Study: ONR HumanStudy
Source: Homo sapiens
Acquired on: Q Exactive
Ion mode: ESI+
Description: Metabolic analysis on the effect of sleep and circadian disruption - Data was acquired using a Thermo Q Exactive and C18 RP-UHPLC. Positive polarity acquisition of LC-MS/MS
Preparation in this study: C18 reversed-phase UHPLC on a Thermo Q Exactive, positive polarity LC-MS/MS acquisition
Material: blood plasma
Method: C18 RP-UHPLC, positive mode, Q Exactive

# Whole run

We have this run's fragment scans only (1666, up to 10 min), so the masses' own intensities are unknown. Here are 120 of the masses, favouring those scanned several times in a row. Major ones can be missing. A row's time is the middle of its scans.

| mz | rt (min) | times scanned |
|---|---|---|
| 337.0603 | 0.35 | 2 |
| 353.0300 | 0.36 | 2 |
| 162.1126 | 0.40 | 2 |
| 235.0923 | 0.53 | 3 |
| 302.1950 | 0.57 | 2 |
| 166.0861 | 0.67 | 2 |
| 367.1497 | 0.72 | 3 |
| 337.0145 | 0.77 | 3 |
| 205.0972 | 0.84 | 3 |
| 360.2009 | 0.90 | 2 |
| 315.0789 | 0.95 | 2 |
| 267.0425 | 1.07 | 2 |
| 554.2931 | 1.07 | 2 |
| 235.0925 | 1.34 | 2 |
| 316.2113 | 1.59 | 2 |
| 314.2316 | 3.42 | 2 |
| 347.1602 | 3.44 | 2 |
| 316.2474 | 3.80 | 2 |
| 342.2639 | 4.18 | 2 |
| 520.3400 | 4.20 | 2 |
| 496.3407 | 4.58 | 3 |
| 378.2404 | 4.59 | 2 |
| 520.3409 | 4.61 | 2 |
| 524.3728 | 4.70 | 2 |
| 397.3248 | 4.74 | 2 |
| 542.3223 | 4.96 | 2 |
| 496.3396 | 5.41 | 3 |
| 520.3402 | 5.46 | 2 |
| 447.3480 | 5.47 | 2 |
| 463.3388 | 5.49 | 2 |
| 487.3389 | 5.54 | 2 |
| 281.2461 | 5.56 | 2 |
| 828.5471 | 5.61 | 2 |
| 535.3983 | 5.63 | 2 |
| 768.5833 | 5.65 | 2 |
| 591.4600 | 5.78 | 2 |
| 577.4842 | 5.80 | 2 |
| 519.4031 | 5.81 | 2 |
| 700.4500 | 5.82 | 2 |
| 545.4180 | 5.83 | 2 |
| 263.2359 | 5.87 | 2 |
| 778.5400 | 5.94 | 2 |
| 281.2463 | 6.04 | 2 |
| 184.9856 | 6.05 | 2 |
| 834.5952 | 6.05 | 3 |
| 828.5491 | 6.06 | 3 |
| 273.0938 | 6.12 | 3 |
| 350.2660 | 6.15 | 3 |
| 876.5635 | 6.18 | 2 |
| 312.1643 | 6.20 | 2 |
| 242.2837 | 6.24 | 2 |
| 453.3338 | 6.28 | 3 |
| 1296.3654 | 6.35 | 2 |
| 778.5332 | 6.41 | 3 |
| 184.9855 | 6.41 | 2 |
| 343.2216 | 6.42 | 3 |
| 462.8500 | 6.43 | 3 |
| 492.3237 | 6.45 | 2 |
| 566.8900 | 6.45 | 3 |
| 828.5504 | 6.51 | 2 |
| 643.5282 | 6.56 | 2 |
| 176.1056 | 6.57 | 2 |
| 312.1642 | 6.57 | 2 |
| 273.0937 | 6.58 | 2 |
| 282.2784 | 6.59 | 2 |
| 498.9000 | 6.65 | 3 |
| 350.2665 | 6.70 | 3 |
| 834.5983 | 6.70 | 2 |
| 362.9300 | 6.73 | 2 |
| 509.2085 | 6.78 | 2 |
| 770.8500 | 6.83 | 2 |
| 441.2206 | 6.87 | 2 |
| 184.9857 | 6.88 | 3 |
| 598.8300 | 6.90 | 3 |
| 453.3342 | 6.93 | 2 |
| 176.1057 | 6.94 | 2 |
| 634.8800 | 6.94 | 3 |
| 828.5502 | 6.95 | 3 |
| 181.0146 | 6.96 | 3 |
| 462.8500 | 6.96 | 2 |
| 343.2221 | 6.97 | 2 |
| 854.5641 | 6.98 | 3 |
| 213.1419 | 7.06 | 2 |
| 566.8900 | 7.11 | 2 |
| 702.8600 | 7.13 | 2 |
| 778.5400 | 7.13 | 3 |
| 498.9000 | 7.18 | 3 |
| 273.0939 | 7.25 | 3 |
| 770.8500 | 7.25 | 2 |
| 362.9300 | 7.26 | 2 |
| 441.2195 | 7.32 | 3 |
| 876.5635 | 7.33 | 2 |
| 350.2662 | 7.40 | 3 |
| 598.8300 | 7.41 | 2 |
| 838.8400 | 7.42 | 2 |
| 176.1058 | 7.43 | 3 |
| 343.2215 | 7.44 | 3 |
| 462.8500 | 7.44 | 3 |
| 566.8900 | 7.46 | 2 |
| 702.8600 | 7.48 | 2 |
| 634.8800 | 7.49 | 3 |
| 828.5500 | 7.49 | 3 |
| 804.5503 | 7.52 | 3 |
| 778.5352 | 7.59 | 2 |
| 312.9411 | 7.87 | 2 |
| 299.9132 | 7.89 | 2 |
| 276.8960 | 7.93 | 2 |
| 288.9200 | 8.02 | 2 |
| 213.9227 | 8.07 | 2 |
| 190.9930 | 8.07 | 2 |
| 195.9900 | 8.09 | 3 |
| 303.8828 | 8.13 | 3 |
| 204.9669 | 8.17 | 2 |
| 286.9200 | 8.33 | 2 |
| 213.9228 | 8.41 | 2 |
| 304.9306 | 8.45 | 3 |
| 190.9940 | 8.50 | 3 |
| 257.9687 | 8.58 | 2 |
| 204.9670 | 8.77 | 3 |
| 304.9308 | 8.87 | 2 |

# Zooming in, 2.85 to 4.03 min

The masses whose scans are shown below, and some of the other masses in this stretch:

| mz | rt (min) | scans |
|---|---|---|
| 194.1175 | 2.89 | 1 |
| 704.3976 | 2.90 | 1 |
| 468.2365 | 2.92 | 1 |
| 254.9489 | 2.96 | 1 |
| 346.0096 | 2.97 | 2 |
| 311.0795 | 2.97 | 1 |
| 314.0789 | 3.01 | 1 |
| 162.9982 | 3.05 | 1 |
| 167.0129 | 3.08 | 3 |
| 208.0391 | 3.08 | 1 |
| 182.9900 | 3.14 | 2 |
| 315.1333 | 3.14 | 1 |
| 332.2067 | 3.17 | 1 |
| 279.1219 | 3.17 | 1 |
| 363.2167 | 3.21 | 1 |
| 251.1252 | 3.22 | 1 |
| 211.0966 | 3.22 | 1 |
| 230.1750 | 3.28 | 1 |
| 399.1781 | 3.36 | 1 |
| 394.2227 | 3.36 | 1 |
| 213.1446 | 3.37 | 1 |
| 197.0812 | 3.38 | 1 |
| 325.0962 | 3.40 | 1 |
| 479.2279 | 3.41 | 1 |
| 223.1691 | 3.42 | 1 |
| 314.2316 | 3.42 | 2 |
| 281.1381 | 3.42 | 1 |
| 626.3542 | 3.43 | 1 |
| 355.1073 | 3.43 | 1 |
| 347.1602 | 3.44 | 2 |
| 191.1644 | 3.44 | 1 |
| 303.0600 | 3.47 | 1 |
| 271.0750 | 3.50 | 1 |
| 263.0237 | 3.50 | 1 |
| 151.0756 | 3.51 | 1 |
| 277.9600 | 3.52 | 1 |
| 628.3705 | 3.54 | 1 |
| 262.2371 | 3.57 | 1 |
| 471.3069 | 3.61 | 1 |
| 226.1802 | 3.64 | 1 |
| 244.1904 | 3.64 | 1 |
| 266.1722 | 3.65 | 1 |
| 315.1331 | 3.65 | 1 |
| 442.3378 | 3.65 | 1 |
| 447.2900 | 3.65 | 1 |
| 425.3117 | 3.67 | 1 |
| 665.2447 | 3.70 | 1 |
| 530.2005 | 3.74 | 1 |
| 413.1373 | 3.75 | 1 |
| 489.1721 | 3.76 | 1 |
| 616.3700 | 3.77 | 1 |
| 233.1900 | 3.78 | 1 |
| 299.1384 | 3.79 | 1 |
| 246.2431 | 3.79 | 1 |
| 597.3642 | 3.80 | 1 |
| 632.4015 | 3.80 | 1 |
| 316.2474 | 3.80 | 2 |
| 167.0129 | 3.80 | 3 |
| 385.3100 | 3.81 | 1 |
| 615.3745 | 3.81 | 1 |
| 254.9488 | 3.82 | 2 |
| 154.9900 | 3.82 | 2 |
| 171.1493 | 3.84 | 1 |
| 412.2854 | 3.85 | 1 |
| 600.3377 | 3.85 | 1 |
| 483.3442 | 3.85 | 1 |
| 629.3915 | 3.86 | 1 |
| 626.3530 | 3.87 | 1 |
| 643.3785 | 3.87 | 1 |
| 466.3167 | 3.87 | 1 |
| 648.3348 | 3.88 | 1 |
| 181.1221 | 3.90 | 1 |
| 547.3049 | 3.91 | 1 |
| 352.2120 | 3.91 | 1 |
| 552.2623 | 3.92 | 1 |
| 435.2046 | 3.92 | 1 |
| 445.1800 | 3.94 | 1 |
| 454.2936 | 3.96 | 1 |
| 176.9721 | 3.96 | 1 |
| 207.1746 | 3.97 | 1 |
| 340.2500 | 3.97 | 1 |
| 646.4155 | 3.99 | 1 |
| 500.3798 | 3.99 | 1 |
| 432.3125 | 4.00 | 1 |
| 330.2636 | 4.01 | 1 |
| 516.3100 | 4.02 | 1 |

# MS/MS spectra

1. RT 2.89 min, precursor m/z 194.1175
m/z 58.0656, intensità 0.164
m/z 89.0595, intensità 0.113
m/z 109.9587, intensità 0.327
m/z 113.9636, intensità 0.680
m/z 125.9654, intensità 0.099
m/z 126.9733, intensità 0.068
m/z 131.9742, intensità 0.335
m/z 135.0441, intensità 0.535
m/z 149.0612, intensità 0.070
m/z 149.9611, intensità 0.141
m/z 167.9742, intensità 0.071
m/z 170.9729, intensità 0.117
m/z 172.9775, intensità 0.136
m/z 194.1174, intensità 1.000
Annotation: Mass differences fit C3H9N to 135.0441. Assigned ions: 135.0441 C8H7O2+, 58.0656 C3H8N+. Best ion formula, uncertain: C11H16NO2+.

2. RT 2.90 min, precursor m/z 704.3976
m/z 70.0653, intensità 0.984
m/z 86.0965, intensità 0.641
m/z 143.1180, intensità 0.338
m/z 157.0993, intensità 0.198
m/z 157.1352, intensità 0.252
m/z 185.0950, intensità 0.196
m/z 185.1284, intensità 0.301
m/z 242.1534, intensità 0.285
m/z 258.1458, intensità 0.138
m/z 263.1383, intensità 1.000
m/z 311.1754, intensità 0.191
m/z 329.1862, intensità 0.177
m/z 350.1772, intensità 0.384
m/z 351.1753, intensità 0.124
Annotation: Likely formula C34H53N7O9 ([M+H]+, ion C34H54N7O9+). (p = 0.98) Class: Polypeptides.

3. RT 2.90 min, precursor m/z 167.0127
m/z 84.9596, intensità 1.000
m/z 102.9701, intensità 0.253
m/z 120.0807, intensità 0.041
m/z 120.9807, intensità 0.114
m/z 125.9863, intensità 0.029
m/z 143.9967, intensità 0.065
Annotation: Likely inorganic or metal-containing ion. (p = 0.80)

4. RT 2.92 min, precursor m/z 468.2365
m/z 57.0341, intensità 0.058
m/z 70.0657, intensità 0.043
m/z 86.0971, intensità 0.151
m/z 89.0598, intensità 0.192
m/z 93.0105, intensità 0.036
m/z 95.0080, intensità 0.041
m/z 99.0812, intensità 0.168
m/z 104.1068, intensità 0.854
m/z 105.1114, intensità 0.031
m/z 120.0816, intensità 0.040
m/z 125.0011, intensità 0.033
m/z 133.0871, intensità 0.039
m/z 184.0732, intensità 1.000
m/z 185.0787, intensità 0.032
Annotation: Tentatively the lipid LPC 12:2;O2 (C20H38NO9P, [M+H]+). (p = 0.72)

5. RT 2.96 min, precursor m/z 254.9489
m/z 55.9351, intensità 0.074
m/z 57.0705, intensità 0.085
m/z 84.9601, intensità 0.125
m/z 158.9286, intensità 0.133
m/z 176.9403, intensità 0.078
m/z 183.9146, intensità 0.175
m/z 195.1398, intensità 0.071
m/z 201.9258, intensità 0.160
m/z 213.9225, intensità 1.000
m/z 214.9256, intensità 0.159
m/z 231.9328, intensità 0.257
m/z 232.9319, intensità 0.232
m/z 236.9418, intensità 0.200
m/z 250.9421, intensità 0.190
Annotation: Likely inorganic or metal-containing ion. (p = 0.80)

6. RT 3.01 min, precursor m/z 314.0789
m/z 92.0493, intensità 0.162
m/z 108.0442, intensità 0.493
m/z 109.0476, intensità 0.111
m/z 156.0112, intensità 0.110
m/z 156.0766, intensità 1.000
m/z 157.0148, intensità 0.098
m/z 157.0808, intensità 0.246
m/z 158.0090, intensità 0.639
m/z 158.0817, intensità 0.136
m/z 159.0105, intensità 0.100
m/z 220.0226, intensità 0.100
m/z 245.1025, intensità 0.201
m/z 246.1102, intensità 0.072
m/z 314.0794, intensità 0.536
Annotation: Low-mass fragments fit 92.0493 C6H6N+.

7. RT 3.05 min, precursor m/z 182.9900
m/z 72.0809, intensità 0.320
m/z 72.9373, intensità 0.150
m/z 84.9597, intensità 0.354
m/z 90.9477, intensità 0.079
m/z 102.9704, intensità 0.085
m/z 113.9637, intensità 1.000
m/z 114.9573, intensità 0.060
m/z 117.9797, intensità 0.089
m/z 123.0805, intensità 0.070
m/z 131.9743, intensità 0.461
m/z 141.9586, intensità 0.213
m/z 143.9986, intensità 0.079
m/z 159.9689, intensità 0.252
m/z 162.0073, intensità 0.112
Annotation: Likely inorganic or metal-containing ion. (p = 0.80)

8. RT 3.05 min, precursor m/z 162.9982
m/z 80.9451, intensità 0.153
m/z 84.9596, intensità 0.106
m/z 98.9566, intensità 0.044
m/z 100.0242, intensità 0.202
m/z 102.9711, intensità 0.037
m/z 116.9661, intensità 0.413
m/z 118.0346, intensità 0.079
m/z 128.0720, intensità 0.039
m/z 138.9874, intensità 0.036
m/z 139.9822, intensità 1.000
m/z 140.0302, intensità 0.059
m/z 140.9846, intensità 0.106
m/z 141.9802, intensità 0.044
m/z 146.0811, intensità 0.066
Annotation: Likely inorganic or metal-containing ion. (p = 0.80)

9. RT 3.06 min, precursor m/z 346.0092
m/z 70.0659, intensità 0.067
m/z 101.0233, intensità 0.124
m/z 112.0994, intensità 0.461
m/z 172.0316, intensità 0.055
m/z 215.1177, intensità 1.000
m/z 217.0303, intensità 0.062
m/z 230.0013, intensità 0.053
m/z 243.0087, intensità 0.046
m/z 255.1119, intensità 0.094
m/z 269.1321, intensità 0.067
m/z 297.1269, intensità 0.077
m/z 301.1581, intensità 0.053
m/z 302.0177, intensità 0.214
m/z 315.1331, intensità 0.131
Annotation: Mass differences fit CO2 to 302.0177. Low-mass fragments fit 101.0233 C4H5O3+, 70.0659 C4H8N+.

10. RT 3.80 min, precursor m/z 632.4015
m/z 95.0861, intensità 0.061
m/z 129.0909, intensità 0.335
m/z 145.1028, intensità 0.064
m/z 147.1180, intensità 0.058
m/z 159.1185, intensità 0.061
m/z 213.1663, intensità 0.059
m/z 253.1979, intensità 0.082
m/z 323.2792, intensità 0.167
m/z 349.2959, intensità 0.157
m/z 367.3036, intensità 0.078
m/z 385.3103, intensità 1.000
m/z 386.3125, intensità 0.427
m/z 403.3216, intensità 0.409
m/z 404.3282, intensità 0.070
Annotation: Ion formula C32H58NO11+; adduct and structure open. This ion alone may not settle the call.

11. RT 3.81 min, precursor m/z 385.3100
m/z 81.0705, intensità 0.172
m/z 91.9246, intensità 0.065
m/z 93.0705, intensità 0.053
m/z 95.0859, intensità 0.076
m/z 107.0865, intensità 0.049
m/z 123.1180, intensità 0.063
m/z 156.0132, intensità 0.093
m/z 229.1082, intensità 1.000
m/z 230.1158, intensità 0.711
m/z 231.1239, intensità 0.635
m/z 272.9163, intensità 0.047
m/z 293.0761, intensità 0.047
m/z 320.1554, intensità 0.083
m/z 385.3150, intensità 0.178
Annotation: Best ion formula, uncertain: C26H41O2+. May be an in-source fragment. Some main peaks are unassigned, so the spectrum may be mixed.

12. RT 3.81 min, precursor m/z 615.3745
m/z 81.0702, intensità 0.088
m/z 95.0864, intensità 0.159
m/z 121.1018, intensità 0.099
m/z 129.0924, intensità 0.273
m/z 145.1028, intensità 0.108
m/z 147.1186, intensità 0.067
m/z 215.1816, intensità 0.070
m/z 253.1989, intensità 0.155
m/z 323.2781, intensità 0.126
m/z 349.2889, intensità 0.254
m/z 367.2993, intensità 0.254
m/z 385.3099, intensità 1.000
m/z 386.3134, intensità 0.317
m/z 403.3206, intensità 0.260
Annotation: Ion formula C32H55O11+; adduct and structure open. A better scan would help confirm this.

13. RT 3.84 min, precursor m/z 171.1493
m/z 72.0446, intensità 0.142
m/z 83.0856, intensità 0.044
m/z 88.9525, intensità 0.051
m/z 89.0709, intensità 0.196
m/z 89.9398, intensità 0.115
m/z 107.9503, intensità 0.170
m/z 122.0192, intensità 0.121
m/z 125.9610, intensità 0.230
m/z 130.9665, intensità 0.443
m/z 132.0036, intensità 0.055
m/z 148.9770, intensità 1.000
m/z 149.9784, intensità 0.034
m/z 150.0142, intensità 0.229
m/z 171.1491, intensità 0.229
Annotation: Assigned ions: 89.0709 C3H9N2O+, 72.0446 C3H6NO+. Best ion formula, uncertain: C9H19N2O+. Some main peaks are unassigned, so the spectrum may be mixed.

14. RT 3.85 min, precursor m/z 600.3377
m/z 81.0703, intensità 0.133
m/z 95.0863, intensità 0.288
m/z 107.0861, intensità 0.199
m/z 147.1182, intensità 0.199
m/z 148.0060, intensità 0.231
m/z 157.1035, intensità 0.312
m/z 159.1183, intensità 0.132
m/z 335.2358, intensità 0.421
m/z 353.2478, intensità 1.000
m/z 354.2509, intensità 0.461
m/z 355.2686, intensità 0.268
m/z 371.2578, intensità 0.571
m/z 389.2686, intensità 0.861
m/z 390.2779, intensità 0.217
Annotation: Ion formula C30H50NO11+; adduct and structure open. (p = 0.93) Class: Steroids and steroid derivatives.

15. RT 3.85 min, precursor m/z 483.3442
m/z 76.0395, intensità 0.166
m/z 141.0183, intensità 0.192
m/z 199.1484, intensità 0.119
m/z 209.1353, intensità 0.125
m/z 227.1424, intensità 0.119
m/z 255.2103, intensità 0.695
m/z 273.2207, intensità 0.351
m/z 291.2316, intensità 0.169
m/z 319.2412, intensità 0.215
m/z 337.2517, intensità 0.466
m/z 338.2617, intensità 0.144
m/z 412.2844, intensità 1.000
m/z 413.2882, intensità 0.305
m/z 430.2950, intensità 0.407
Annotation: Fragments: 412.2844 C26H38NO3+, 255.2103 C19H27+. Likely formula C26H43NO6 ([M+NH4]+, ion C26H47N2O6+). (p = 0.96).
Ranked candidates for C26H43NO6 [M+NH4]+: 0.07 CC(C(O)CC(=O)NCC(=O)O)C1CCC2C3C(O)CC4CC(O)CCC4(C)C3CCC12C (in silico) | 0.05 CC(CCC(=O)NCC(=O)O)C1CCC2C3(O)CCC4CC(O)CCC4(C)C3CC(O)C12C | 0.05 glycocholic acid, CC(CCC(=O)NCC(=O)O)C1CCC2C3C(O)CC4CC(O)CCC4(C)C3CC(O)C12C | 0.83 something else

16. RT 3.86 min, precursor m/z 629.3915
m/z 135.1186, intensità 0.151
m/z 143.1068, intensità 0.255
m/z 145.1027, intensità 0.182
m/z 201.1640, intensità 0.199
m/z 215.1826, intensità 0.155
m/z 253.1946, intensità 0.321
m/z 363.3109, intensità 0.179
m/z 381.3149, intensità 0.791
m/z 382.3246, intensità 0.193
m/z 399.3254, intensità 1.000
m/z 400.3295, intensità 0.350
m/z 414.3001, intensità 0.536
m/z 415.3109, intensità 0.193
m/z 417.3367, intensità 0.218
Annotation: Likely formula C33H56O11 ([M+H]+, ion C33H57O11+). (p = 0.86) Class: Steroids and steroid derivatives. A better scan would help confirm this.

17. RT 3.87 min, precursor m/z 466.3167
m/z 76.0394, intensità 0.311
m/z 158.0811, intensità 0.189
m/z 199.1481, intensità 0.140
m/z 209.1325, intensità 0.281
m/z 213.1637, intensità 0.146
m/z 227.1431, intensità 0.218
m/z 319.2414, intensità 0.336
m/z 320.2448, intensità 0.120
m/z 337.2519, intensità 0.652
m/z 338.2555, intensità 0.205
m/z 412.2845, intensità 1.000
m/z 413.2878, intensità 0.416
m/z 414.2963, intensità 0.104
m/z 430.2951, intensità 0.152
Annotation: Comes out with scan 15, and together they fit one molecule, C26H43NO6, as [M+NH4]+ there and [M+H]+ here. [M+H]+, C26H43NO6, CC(CCC(=O)NCC(=O)O)C1CCC2C3C(O)CC4CC(O)CCC4(C)C3CC(O)C12C, glycocholic acid [level 2]. (Steroids and steroid derivatives)

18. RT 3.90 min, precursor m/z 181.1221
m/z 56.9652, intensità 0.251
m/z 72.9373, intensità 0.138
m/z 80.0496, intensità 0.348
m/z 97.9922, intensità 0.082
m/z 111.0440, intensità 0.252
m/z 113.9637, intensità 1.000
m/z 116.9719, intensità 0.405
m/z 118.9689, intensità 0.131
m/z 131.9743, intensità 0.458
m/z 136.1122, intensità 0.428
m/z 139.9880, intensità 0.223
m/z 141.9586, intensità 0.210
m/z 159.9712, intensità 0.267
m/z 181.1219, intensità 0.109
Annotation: Likely formula C11H16O2 ([M+H]+, ion C11H17O2+). Some main peaks are unassigned, so the spectrum may be mixed.

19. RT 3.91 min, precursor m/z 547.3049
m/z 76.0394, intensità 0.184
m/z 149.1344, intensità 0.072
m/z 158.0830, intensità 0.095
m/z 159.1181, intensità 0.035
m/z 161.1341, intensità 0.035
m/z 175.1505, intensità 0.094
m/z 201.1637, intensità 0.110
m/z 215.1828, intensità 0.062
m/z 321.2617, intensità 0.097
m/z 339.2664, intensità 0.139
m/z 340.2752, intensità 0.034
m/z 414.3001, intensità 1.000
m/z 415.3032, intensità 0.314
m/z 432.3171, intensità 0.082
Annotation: Tentatively CC(CCC(=O)NCC(=O)O)C1CCC2C3C(O)CC4CC(OS(=O)(=O)O)CCC4(C)C3CCC12C or a related isomer (C26H43NO8S, [M+NH4]+). (p = 0.51). Class: Steroids and steroid derivatives.
Ranked candidates for C26H43NO8S [M+NH4]+: 0.21 CC(CCC(=O)NCC(=O)O)C1CCC2C3C(O)CC4CC(OS(=O)(=O)O)CCC4(C)C3CCC12C | 0.05 glycodeoxycholic acid 3-sulfate, CC(CCC(=O)NCC(=O)O)C1CCC2C3CCC4CC(OS(=O)(=O)O)CCC4(C)C3CC(O)C12C | 0.03 glycochenodeoxycholic acid 7-sulfate, CC(CCC(=O)NCC(=O)O)C1CCC2C3C(OS(=O)(=O)O)CC4CC(O)CCC4(C)C3CCC12C | 0.71 something else

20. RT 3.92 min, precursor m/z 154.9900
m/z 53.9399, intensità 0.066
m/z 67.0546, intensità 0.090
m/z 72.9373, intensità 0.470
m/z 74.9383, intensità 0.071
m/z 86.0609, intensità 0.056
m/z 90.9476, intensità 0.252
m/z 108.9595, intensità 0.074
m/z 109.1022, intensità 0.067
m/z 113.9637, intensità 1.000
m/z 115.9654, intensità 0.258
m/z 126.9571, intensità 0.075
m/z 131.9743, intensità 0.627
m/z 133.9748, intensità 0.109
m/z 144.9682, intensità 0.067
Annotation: Likely inorganic or metal-containing ion. (p = 0.80)

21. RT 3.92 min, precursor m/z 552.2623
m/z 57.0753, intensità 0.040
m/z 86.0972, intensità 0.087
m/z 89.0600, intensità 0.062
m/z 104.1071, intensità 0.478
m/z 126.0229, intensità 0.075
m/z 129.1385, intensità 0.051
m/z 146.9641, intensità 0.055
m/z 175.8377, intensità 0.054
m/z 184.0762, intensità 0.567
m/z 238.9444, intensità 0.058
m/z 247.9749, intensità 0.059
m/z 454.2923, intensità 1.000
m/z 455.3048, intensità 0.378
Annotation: Appears at about the same time as scan 19, and the two masses fit one molecule, C26H43NO8S, as [M+NH4]+ there and [M+Na]+ here. From this scan alone: Low-mass fragments fit 129.1385 C7H17N2+, 104.1071 C5H14NO+, 89.0600 C4H9O2+, 86.0972 C5H12N+. Possible markers: 104.1071 (choline).

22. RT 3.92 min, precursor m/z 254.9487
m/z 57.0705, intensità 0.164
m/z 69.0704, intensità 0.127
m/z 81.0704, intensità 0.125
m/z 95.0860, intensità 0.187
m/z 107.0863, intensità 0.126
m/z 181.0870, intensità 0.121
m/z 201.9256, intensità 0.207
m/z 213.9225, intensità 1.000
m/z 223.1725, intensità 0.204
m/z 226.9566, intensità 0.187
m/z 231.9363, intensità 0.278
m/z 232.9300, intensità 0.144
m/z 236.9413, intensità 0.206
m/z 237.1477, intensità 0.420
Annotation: Likely inorganic or metal-containing ion. (p = 0.80)

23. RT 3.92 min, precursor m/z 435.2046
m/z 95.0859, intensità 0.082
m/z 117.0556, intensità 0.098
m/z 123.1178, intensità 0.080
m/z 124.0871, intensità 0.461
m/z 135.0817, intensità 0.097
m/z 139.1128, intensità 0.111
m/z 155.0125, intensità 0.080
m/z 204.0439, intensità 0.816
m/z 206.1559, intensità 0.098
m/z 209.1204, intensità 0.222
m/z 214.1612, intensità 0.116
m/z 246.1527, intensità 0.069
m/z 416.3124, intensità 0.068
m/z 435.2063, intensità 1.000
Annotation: Low-mass fragments fit 139.1128 C9H15O+, 135.0817 C9H11O+, 123.1178 C9H15+, 95.0859 C7H11+.

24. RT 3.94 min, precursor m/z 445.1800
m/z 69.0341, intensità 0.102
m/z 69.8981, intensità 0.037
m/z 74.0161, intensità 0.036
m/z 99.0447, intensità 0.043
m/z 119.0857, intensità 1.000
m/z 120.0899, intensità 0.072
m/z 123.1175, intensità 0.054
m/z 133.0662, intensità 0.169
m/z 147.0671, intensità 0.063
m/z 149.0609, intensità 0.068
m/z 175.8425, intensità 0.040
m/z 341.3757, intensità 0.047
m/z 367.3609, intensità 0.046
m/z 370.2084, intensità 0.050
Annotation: Low-mass fragments fit 123.1175 C9H15+, 119.0857 C9H11+.

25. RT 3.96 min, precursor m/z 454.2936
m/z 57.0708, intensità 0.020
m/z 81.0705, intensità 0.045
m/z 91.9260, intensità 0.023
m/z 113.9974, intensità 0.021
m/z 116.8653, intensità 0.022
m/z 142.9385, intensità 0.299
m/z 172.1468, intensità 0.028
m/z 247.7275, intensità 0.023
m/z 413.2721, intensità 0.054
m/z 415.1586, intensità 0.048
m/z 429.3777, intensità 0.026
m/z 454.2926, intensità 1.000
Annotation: Ion formula C26H41NNaO4+; adduct and structure open. This ion alone may not settle the call.

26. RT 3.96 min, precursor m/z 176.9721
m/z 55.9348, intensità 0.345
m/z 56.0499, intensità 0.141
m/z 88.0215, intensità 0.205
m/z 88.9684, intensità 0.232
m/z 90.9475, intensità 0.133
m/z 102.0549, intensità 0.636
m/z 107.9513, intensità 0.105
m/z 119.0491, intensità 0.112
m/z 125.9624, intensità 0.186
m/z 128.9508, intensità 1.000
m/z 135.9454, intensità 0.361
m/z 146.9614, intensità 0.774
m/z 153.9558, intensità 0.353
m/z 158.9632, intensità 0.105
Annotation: Likely inorganic or metal-containing ion. (p = 0.80)

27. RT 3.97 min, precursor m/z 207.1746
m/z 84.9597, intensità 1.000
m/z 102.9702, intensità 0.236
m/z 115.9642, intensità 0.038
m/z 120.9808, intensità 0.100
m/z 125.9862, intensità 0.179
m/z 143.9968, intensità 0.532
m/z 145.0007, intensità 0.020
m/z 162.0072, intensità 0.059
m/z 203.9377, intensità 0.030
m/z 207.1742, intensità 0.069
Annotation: Best ion formula, uncertain: C14H23O+. A better scan would help confirm this. Some main peaks are unassigned, so the spectrum may be mixed.

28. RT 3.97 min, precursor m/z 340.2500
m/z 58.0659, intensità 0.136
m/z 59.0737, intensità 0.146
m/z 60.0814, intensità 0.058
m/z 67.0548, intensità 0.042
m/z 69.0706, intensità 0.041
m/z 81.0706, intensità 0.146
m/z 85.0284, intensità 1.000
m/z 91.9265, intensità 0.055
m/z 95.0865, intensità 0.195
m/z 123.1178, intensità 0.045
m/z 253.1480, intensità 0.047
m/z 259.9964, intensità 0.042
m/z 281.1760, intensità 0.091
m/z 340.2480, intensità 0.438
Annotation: Fragments: 95.0865 C7H11+, 85.0284 C4H5O2+, 81.0706 C6H9+. Likely formula C19H33NO4 ([M+H]+, ion C19H34NO4+). (p = 0.71) Class: Fatty Acyls.

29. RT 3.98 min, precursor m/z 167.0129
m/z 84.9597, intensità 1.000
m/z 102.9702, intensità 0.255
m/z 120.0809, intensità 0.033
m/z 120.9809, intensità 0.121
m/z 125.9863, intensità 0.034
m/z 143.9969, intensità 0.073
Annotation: Likely inorganic or metal-containing ion. (p = 0.80)

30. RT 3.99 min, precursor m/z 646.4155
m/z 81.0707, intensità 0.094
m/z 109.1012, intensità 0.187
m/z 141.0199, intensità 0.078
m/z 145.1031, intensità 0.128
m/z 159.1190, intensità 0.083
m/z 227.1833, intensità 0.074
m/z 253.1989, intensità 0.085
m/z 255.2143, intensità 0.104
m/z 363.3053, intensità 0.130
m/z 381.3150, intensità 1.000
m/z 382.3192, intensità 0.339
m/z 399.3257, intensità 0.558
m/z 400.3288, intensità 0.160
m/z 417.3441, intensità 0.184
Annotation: Ion formula C33H60NO11+; adduct and structure open. A better scan would help confirm this.

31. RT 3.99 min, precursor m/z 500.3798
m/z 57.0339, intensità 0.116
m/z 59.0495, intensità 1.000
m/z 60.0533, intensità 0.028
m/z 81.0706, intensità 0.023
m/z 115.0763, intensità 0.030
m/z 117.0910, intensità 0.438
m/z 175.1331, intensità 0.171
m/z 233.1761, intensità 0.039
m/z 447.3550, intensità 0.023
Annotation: [M+NH4]+ of C24H50O9, probably PPG (8), CC(O)COC(C)COC(C)COC(C)COC(C)COC(C)COC(C)COC(C)CO. (p = 0.72). Class: Organooxygen compounds.
Ranked candidates for C24H50O9 [M+NH4]+: 0.72 PPG (8), CC(O)COC(C)COC(C)COC(C)COC(C)COC(C)COC(C)COC(C)CO | 0.06 CC(O)COC(C)COC(C)COC(C)COCC(C)OCC(C)OCC(C)OCC(C)O | 0.22 something else

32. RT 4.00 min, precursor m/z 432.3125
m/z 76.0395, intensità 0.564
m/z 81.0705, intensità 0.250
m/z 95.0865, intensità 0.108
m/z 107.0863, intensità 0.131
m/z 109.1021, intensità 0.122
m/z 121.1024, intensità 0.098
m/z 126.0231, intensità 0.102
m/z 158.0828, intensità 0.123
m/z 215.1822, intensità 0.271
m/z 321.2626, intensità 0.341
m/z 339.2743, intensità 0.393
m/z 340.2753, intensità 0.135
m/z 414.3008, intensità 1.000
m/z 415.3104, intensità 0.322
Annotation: Mass differences fit H2O to 414.3008. Fragment formulas: 414.3008 C26H40NO3+, 109.1021 C8H13+, 107.0863 C8H11+, 95.0865 C7H11+, 81.0705 C6H9+, 76.0395 C2H6NO2+. [M+H-H2O]+ of C26H43NO5, probably glycodeoxycholic acid, CC(CCC(=O)NCC(=O)O)C1CCC2C3CCC4CC(O)CCC4(C)C3CC(O)C12C. (p = 0.81). Class: Steroids and steroid derivatives.
Ranked candidates for C26H43NO5 [M+H-H2O]+: 0.81 glycodeoxycholic acid, CC(CCC(=O)NCC(=O)O)C1CCC2C3CCC4CC(O)CCC4(C)C3CC(O)C12C | 0.07 Glycoursodeoxycholic acid, CC(CCC(=O)NCC(=O)O)C1CCC2C3C(O)CC4CC(O)CCC4(C)C3CCC12C | 0.12 something else

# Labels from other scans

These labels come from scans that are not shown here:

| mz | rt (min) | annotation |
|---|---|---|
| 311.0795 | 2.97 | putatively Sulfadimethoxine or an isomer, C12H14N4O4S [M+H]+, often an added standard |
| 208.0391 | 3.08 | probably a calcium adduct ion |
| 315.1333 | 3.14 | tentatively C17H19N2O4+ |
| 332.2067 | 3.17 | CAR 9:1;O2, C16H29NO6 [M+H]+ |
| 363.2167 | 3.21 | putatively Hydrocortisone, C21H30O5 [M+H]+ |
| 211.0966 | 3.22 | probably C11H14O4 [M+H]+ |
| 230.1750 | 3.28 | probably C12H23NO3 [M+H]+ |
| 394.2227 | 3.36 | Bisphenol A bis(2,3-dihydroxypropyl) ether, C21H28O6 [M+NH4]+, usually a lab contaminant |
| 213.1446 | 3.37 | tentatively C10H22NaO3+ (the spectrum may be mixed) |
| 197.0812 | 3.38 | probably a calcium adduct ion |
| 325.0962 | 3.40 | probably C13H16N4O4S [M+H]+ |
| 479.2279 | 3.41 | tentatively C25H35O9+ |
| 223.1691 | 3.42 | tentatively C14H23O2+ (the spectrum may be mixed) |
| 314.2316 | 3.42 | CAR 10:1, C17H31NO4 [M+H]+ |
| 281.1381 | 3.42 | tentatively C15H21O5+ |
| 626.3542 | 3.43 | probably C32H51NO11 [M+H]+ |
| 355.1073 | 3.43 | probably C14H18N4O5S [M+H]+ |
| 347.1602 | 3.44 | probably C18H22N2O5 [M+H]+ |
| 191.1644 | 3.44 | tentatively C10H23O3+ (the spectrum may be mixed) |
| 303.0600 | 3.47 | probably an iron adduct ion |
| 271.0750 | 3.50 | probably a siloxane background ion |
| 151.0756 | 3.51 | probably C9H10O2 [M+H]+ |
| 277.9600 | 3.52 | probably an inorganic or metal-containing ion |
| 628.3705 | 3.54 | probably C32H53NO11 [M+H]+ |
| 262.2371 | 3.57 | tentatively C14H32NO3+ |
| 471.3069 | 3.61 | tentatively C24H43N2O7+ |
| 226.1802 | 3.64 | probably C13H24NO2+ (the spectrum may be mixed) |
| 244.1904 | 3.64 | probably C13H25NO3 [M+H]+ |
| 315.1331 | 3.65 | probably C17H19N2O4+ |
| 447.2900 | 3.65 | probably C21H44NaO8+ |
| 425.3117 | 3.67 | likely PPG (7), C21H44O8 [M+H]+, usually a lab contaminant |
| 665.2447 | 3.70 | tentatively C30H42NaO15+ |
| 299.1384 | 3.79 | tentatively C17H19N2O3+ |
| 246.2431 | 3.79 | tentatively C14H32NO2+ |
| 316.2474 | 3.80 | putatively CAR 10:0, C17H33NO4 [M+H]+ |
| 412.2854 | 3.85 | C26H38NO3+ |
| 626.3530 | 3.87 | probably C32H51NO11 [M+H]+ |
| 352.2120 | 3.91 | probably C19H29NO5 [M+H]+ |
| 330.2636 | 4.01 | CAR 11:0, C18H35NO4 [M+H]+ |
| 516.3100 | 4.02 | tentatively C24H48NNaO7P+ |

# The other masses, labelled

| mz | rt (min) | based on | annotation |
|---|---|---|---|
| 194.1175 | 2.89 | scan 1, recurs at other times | tentatively C11H16NO2+ (perhaps background, or a peak's tail) |
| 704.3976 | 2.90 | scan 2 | probably C34H53N7O9 [M+H]+ |
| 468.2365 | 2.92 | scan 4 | tentatively LPC 12:2;O2, C20H38NO9P [M+H]+ |
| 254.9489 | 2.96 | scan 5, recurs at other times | probably an inorganic or metal-containing ion (perhaps background, or a peak's tail) |
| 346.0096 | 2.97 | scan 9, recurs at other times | unknown (perhaps background, or a peak's tail) |
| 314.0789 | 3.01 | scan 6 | unknown |
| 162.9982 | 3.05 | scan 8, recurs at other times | probably an inorganic or metal-containing ion (perhaps background, or a peak's tail) |
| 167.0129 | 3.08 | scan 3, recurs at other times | probably an inorganic or metal-containing ion (perhaps background, or a peak's tail) |
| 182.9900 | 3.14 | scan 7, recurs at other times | probably an inorganic or metal-containing ion (perhaps background, or a peak's tail) |
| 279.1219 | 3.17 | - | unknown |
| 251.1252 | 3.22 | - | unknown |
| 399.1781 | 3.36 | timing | probably [M+Na]+ of the molecule that gives 394.2227 (Bisphenol A bis(2,3-dihydroxypropyl) ether), usually a lab contaminant |
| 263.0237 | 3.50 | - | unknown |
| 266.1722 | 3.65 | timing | probably [M+Na]+ of the molecule that gives 244.1904 (C13H25NO3) |
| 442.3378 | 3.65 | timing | probably [M+NH4]+ of the molecule that gives 425.3117 (likely PPG (7)), usually a lab contaminant |
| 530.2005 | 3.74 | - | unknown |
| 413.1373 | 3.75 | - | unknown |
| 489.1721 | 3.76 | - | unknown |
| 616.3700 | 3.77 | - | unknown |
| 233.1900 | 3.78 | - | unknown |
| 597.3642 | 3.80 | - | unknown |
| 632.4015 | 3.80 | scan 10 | probably C32H58NO11+ |
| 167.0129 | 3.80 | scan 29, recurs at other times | probably an inorganic or metal-containing ion (perhaps background, or a peak's tail) |
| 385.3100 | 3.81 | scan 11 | tentatively C26H41O2+ (the spectrum may be mixed) |
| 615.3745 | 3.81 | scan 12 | probably C32H55O11+ |
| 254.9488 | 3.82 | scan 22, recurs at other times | probably an inorganic or metal-containing ion (perhaps background, or a peak's tail) |
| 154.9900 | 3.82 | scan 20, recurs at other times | probably an inorganic or metal-containing ion (perhaps background, or a peak's tail) |
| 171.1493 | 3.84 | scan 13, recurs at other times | tentatively C9H19N2O+ (the spectrum may be mixed) (perhaps background, or a peak's tail) |
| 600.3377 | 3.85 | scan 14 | C30H50NO11+ |
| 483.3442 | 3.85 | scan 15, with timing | probably [M+NH4]+ of the molecule that gives 466.3167 (putatively glycocholic acid) |
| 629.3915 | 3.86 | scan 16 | probably C33H56O11 [M+H]+ |
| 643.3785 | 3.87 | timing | probably [M+NH4]+ of the molecule that gives 626.3530 (C32H51NO11) |
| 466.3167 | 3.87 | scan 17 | putatively glycocholic acid, C26H43NO6 [M+H]+ |
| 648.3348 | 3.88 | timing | probably [M+Na]+ of the molecule that gives 626.3530 (C32H51NO11) |
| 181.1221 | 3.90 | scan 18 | probably C11H16O2 [M+H]+ (the spectrum may be mixed) |
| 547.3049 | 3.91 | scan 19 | tentatively CC(CCC(=O)NCC(=O)O)C1CCC2C3C(O)CC4CC(OS(=O)(=O)O)CCC4(C)C3CCC12C or an isomer, C26H43NO8S [M+NH4]+ |
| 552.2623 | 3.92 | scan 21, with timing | probably [M+Na]+ of the molecule that gives 547.3049 (C26H43NO8S) |
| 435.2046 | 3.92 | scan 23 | unknown |
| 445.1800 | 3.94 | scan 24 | unknown |
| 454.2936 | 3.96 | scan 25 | probably C26H41NNaO4+ |
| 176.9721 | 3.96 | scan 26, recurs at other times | probably an inorganic or metal-containing ion (perhaps background, or a peak's tail) |
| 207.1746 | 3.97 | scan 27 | tentatively C14H23O+ (the spectrum may be mixed) |
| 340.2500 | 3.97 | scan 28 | probably C19H33NO4 [M+H]+ |
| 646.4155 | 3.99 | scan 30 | probably C33H60NO11+ |
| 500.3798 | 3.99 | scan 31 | likely PPG (8), C24H50O9 [M+NH4]+, usually a lab contaminant |
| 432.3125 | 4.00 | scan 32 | likely glycodeoxycholic acid, C26H43NO5 [M+H-H2O]+ |

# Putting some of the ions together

- At 3.36 min, 2 masses probably come from one molecule, Bisphenol A bis(2,3-dihydroxypropyl) ether (C21H28O6), usually a lab contaminant: 394.2227 [M+NH4]+ and 399.1781 [M+Na]+.
- At 3.64 min, 2 masses probably come from one molecule, C13H25NO3: 244.1904 [M+H]+ and 266.1722 [M+Na]+.
- At 3.67 min, 2 masses probably come from one molecule, likely PPG (7) (C21H44O8), usually a lab contaminant: 425.3117 [M+H]+ and 442.3378 [M+NH4]+.
- At 3.87 min, 3 masses probably come from one molecule, C32H51NO11: 626.3530 [M+H]+, 648.3348 [M+Na]+ and 643.3785 [M+NH4]+.
- At 3.87 min, 2 masses probably come from one molecule, putatively glycocholic acid (C26H43NO6): 466.3167 [M+H]+ and 483.3442 [M+NH4]+.
- At 3.91 min, 2 masses probably come from one molecule, tentatively CC(CCC(=O)NCC(=O)O)C1CCC2C3C(O)CC4CC(OS(=O)(=O)O)CCC4(C)C3CCC12C or an isomer (C26H43NO8S): 547.3049 [M+NH4]+ and 552.2623 [M+Na]+.